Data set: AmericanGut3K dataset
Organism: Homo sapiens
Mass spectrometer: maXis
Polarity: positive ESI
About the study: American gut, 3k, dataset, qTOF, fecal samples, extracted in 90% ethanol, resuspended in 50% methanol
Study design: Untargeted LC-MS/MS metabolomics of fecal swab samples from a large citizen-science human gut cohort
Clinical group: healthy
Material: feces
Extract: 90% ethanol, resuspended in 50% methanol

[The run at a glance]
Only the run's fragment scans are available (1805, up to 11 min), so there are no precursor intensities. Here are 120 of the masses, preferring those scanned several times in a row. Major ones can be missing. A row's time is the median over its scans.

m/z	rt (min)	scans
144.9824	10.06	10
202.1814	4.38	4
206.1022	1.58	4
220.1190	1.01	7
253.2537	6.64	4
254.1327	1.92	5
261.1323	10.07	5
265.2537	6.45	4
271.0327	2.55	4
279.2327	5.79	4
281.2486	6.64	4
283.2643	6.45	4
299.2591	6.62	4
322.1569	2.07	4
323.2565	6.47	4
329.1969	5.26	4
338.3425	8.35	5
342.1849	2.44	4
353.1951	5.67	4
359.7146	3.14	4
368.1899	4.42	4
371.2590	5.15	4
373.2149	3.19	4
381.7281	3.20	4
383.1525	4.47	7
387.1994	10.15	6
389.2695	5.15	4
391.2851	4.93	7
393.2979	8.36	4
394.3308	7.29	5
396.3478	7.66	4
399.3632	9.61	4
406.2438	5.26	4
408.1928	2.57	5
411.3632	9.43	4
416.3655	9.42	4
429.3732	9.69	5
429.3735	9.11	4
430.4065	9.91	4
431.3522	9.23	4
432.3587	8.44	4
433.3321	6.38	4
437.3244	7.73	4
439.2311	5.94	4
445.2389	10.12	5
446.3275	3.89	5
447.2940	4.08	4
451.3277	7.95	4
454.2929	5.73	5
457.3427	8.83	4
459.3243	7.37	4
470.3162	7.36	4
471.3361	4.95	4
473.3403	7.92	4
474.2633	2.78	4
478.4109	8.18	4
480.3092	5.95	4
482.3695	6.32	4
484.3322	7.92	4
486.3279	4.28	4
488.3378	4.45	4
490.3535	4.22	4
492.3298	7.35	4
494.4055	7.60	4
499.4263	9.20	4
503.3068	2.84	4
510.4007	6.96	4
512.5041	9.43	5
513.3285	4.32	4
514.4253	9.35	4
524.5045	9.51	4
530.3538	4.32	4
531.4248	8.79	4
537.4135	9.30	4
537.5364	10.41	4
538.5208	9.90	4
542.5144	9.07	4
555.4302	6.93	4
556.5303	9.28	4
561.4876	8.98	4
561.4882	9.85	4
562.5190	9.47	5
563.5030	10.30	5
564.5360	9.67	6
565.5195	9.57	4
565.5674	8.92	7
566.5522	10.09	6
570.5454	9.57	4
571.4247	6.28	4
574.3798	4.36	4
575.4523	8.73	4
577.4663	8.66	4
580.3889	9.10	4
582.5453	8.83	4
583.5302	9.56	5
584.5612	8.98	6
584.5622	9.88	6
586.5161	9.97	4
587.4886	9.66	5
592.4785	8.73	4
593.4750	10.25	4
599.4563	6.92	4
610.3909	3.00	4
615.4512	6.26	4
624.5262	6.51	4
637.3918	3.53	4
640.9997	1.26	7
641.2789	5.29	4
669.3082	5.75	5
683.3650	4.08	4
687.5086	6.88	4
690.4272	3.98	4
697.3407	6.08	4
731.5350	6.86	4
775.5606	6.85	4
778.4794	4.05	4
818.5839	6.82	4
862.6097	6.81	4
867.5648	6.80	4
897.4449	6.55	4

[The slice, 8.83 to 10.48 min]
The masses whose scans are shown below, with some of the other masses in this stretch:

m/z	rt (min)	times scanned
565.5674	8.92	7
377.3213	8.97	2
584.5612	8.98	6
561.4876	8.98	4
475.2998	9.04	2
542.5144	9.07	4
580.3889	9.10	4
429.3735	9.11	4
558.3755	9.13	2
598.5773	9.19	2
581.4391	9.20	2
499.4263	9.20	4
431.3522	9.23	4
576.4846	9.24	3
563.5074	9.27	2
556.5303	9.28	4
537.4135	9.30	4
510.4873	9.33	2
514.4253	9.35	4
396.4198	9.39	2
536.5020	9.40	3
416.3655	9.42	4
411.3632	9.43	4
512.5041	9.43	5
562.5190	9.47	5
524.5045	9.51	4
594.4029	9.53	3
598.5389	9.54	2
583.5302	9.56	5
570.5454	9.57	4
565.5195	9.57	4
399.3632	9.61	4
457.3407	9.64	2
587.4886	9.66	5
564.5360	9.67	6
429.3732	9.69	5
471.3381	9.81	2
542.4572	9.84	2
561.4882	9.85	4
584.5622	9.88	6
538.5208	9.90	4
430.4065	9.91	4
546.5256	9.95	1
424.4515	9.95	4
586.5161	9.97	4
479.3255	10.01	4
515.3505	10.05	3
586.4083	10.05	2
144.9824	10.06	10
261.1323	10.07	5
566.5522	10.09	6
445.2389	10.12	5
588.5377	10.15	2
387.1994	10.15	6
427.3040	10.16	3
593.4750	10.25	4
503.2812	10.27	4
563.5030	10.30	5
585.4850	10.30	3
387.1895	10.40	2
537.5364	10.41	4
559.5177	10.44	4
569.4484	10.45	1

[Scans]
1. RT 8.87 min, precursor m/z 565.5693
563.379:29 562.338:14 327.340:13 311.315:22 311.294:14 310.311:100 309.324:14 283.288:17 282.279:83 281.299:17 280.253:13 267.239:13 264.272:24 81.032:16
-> No formula scored well. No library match.

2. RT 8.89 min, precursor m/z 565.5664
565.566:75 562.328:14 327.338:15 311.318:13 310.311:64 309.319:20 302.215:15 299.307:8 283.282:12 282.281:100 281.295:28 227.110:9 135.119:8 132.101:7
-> Tentatively N-[2-(hexadecanoylamino)ethyl]octadecanamide, CCCCCCCCCCCCCCCCCC(=O)NCCNC(=O)CCCCCCCCCCCCCCC or a related isomer (C36H72N2O2, [M+H]+). A better scan would help confirm this. Confidence 0.69.
Assigned peaks: 281.295 C18H37N2+; 282.281 C18H36NO+; 299.307 C18H39N2O+; 310.311 C20H40NO+; 327.338 C20H43N2O+; 565.566 C36H73N2O2+ precursor

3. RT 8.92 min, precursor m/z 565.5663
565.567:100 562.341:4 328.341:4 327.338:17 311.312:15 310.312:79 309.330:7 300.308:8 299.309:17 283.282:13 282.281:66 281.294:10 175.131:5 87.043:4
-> Likely N-[2-(hexadecanoylamino)ethyl]octadecanamide, CCCCCCCCCCCCCCCCCC(=O)NCCNC(=O)CCCCCCCCCCCCCCC or a close isomer (C36H72N2O2, [M+H]+). Confidence 0.71.
Assigned peaks: 282.281 C18H36NO+; 299.309 C18H39N2O+; 309.330 C20H41N2+; 310.312 C20H40NO+; 327.338 C20H43N2O+; 565.567 C36H73N2O2+ precursor

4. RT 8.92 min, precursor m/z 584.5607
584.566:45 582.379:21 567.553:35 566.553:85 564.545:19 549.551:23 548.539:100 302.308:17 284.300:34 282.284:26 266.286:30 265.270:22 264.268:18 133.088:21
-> Ion formula C36H74NO4+; adduct and structure open.

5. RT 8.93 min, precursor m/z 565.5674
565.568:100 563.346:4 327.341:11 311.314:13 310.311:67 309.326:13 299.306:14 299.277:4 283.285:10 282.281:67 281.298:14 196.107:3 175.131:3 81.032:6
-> Likely N-[2-(hexadecanoylamino)ethyl]octadecanamide, CCCCCCCCCCCCCCCCCC(=O)NCCNC(=O)CCCCCCCCCCCCCCC or a close isomer (C36H72N2O2, [M+H]+). Confidence 0.72.
Assigned peaks: 281.298 C18H37N2+; 282.281 C18H36NO+; 299.306 C18H39N2O+; 310.311 C20H40NO+; 327.341 C20H43N2O+; 565.568 C36H73N2O2+ precursor

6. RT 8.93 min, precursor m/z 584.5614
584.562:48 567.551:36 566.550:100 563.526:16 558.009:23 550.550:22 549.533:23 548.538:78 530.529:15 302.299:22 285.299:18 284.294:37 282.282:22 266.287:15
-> Ion formula C36H74NO4+; adduct and structure open. A better scan would help confirm this.

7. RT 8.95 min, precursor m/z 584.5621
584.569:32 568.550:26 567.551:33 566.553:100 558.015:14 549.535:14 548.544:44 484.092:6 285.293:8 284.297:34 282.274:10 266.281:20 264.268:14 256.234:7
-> C36H74NO4+; most likely C36H73NO4 as [M+H]+. No structure assigned. Confidence 0.91. Class: Sphingolipids.
Assigned peaks: 284.297 C18H38NO+; 548.544 C36H70NO2+ loss of 2 H2O; 566.553 C36H72NO3+ loss of H2O; 584.569 C36H74NO4+ precursor

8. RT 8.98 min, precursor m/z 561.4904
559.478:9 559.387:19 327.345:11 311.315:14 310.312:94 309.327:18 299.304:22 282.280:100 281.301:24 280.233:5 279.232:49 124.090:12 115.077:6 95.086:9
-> Tentative composition C36H65O4+. A better scan would help confirm this. Some main peaks are unassigned, so the spectrum may be mixed.

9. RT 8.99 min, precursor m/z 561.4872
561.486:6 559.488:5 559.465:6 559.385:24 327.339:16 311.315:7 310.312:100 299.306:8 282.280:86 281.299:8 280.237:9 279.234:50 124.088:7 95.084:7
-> Tentative composition C36H65O4+. A better scan would help confirm this. Some main peaks are unassigned, so the spectrum may be mixed.

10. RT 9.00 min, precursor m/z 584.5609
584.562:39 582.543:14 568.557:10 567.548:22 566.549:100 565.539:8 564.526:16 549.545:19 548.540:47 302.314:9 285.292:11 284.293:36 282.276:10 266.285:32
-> Ion formula C36H74NO4+; adduct and structure open. A better scan would help confirm this.

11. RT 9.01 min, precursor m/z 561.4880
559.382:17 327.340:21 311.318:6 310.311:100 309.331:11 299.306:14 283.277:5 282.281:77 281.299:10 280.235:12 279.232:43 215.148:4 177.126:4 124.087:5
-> Tentative composition C36H65O4+. A better scan would help confirm this. Some main peaks are unassigned, so the spectrum may be mixed.

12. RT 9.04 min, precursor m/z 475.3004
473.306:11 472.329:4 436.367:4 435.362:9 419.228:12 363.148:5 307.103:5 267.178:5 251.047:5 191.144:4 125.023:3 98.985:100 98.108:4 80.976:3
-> Tentative composition C28H44O4P+. A better scan would help confirm this. Confidence 0.85.
Possible structures for C28H43O4P [M+H]+ (probability): CC(C)(C)CC(C)(C)c1ccc(OP(=O)(O)Oc2ccc(C(C)(C)CC(C)(C)C)cc2)cc1, p=11%; bis(2,4-ditert-butylphenyl) hydrogen phosphate, CC(C)(C)c1ccc(OP(=O)(O)Oc2ccc(C(C)(C)C)cc2C(C)(C)C)c(C(C)(C)C)c1, p=4%; other, p=85%
Assigned peaks: 98.985 H4O4P+; 251.047 C12H12O4P+

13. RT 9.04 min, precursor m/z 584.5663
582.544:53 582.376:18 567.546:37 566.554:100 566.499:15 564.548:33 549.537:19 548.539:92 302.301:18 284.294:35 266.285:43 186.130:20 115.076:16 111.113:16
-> Fragments with one fitting formula: 115.076 C6H11O2+. No formula scored well. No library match.

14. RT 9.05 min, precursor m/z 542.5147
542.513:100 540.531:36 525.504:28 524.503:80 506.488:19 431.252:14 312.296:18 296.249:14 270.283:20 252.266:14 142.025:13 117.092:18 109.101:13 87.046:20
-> Tentative composition C33H68NO4+.

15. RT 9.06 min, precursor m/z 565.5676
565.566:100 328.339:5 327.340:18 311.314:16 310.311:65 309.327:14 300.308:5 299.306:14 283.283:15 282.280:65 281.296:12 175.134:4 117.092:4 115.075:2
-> Likely N-[2-(hexadecanoylamino)ethyl]octadecanamide, CCCCCCCCCCCCCCCCCC(=O)NCCNC(=O)CCCCCCCCCCCCCCC or a close isomer (C36H72N2O2, [M+H]+). Confidence 0.73.
Assigned peaks: 117.092 C6H13O2+; 281.296 C18H37N2+; 282.280 C18H36NO+; 299.306 C18H39N2O+; 309.327 C20H41N2+; 310.311 C20H40NO+; 327.340 C20H43N2O+; 565.566 C36H73N2O2+ precursor

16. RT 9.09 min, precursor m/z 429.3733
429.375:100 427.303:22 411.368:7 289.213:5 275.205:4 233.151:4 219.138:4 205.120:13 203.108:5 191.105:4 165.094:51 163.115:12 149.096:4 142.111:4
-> Ion formula C29H49O2+; adduct and structure open.

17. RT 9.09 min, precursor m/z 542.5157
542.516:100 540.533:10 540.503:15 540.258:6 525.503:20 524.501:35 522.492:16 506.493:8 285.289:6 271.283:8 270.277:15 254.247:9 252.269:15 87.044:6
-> Tentative composition C33H68NO4+.

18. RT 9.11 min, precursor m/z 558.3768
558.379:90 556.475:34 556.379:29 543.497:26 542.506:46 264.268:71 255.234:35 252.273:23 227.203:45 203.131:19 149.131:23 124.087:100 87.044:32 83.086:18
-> Fragments with one fitting formula: 87.044 C4H7O2+, 83.086 C6H11+. No formula scored well. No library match.

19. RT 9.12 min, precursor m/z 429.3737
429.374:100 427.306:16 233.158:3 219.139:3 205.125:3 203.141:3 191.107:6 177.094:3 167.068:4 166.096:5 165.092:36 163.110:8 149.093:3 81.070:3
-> Ion formula C29H49O2+; adduct and structure open. A better scan would help confirm this. Confidence 0.97.
Assigned peaks: 81.070 C6H9+; 165.092 C10H13O2+; 191.107 C12H15O2+; 205.125 C13H17O2+; 219.139 C14H19O2+; 429.374 C29H49O2+ precursor

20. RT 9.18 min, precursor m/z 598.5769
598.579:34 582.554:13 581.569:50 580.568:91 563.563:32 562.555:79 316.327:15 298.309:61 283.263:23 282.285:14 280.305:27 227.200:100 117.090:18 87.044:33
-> Likely the lipid Cer 37:0;O3 (C37H75NO4, [M+H]+).

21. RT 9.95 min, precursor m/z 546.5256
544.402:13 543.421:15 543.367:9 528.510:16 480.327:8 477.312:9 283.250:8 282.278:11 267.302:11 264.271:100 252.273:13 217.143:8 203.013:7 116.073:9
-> Ion formula C36H68NO2+; adduct and structure open. Confidence 0.96. Class: Sphingolipids.
Assigned peaks: 264.271 C18H34N+

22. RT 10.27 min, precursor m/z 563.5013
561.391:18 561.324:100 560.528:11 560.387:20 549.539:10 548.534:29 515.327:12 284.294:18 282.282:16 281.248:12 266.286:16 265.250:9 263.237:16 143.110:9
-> Ion formula C36H67O4+; adduct and structure open. A better scan would help confirm this. Some main peaks are unassigned, so the spectrum may be mixed.

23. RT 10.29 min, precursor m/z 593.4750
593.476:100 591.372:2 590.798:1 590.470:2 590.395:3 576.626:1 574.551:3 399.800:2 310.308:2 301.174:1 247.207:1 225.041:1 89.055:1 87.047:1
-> Tentative composition C36H65O6+. A better scan would help confirm this.

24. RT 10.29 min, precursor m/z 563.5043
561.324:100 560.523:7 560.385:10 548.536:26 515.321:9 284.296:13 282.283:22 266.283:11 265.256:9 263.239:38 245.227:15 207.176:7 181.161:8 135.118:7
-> Tentative composition C36H67O4+. Some main peaks are unassigned, so the spectrum may be mixed.

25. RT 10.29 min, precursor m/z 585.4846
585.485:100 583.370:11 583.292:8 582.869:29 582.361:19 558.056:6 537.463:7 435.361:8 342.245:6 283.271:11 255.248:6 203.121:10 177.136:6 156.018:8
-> Ion formula C36H66NaO4+; adduct and structure open. Another ion of the same compound would help confirm this.

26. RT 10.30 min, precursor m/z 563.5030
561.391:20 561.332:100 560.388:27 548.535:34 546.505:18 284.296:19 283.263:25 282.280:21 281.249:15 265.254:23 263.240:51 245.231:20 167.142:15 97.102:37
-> Ion formula C36H67O4+; adduct and structure open. A better scan would help confirm this.

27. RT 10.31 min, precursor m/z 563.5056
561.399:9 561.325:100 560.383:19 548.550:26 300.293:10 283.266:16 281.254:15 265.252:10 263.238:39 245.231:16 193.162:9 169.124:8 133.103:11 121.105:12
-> Ion formula C36H67O4+; adduct and structure open. A better scan would help confirm this. Some main peaks are unassigned, so the spectrum may be mixed.

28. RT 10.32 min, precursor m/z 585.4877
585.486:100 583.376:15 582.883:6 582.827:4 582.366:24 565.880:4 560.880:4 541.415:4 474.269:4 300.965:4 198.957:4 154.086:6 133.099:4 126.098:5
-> Tentative composition C36H66NaO4+. Another ion of the same compound would help confirm this.

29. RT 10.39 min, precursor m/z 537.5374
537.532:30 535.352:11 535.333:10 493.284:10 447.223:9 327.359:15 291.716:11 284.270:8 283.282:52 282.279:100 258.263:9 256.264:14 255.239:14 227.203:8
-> Tentatively N-[2-(hexadecanoylamino)ethyl]hexadecanamide, CCCCCCCCCCCCCCCC(=O)NCCNC(=O)CCCCCCCCCCCCCCC or a related isomer (C34H68N2O2, [M+H]+). A better scan would help confirm this. Confidence 0.59.
Assigned peaks: 227.203 C14H27O2+; 256.264 C16H34NO+; 282.279 C18H36NO+; 537.532 C34H69N2O2+ precursor

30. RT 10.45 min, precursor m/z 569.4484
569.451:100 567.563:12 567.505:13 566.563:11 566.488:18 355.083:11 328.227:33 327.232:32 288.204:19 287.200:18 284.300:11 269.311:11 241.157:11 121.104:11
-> No formula scored well. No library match.

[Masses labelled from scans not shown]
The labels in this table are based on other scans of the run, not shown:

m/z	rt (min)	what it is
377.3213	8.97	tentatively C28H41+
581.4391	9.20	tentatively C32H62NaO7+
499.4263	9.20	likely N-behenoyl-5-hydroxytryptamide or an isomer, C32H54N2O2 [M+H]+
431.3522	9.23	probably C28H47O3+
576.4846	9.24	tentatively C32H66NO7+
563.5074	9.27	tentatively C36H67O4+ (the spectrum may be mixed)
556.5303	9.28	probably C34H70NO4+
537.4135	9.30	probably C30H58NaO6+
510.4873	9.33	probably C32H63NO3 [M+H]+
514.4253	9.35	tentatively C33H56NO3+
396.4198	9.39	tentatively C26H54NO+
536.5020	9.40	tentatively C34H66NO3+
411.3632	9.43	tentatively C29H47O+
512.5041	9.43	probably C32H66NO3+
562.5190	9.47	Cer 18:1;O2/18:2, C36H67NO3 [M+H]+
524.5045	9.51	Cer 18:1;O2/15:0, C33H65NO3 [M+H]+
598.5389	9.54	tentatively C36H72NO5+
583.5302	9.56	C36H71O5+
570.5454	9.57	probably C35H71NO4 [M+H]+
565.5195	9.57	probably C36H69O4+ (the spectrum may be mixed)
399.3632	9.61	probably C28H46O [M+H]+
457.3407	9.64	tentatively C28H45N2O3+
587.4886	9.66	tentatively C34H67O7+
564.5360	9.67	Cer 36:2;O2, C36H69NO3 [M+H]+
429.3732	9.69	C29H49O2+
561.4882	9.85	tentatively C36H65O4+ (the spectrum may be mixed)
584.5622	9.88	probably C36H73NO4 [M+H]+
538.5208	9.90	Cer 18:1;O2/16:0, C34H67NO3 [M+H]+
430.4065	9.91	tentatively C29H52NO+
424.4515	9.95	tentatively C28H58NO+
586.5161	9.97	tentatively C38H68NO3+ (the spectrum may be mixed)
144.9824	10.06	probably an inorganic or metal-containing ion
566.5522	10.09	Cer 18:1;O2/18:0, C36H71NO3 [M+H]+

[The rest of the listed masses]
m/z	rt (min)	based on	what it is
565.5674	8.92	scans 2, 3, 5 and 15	likely N-[2-(hexadecanoylamino)ethyl]octadecanamide or an isomer, C36H72N2O2 [M+H]+, usually a lab contaminant
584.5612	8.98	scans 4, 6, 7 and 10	probably C36H73NO4 [M+H]+
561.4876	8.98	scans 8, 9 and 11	tentatively C36H65O4+ (the spectrum may be mixed)
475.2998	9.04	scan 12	tentatively C28H44O4P+
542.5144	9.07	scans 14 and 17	tentatively C33H68NO4+
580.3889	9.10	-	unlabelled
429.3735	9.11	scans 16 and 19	probably C29H49O2+
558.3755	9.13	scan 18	unlabelled
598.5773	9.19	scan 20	likely Cer 37:0;O3, C37H75NO4 [M+H]+
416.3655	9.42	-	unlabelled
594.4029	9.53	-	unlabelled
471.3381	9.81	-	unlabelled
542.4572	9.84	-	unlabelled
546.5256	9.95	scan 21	C36H68NO2+
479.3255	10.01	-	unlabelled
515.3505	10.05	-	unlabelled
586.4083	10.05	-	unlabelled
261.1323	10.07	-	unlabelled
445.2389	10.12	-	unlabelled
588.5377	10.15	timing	probably [M+Na]+ of the molecule that gives 566.5522 (Cer 18:1;O2/18:0)
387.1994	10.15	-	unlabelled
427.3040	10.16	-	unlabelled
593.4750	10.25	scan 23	tentatively C36H65O6+
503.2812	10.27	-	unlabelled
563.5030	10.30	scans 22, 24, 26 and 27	probably C36H67O4+ (the spectrum may be mixed)
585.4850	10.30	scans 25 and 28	probably C36H66NaO4+
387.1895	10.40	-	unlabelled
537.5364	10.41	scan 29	tentatively N-[2-(hexadecanoylamino)ethyl]hexadecanamide or an isomer, C34H68N2O2 [M+H]+, usually a lab contaminant
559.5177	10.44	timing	probably [M+Na]+ of the molecule that gives 537.5364 (tentatively N-[2-(hexadecanoylamino)ethyl]hexadecanamide or an isomer), usually a lab contaminant
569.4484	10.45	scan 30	unlabelled

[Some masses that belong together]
- At 10.09 min, 2 masses probably come from one molecule, Cer 18:1;O2/18:0 (C36H71NO3): 566.5522 [M+H]+ and 588.5377 [M+Na]+.
- At 10.41 min, 2 masses probably come from one molecule, tentatively N-[2-(hexadecanoylamino)ethyl]hexadecanamide or an isomer (C34H68N2O2), usually a lab contaminant: 537.5364 [M+H]+ and 559.5177 [M+Na]+.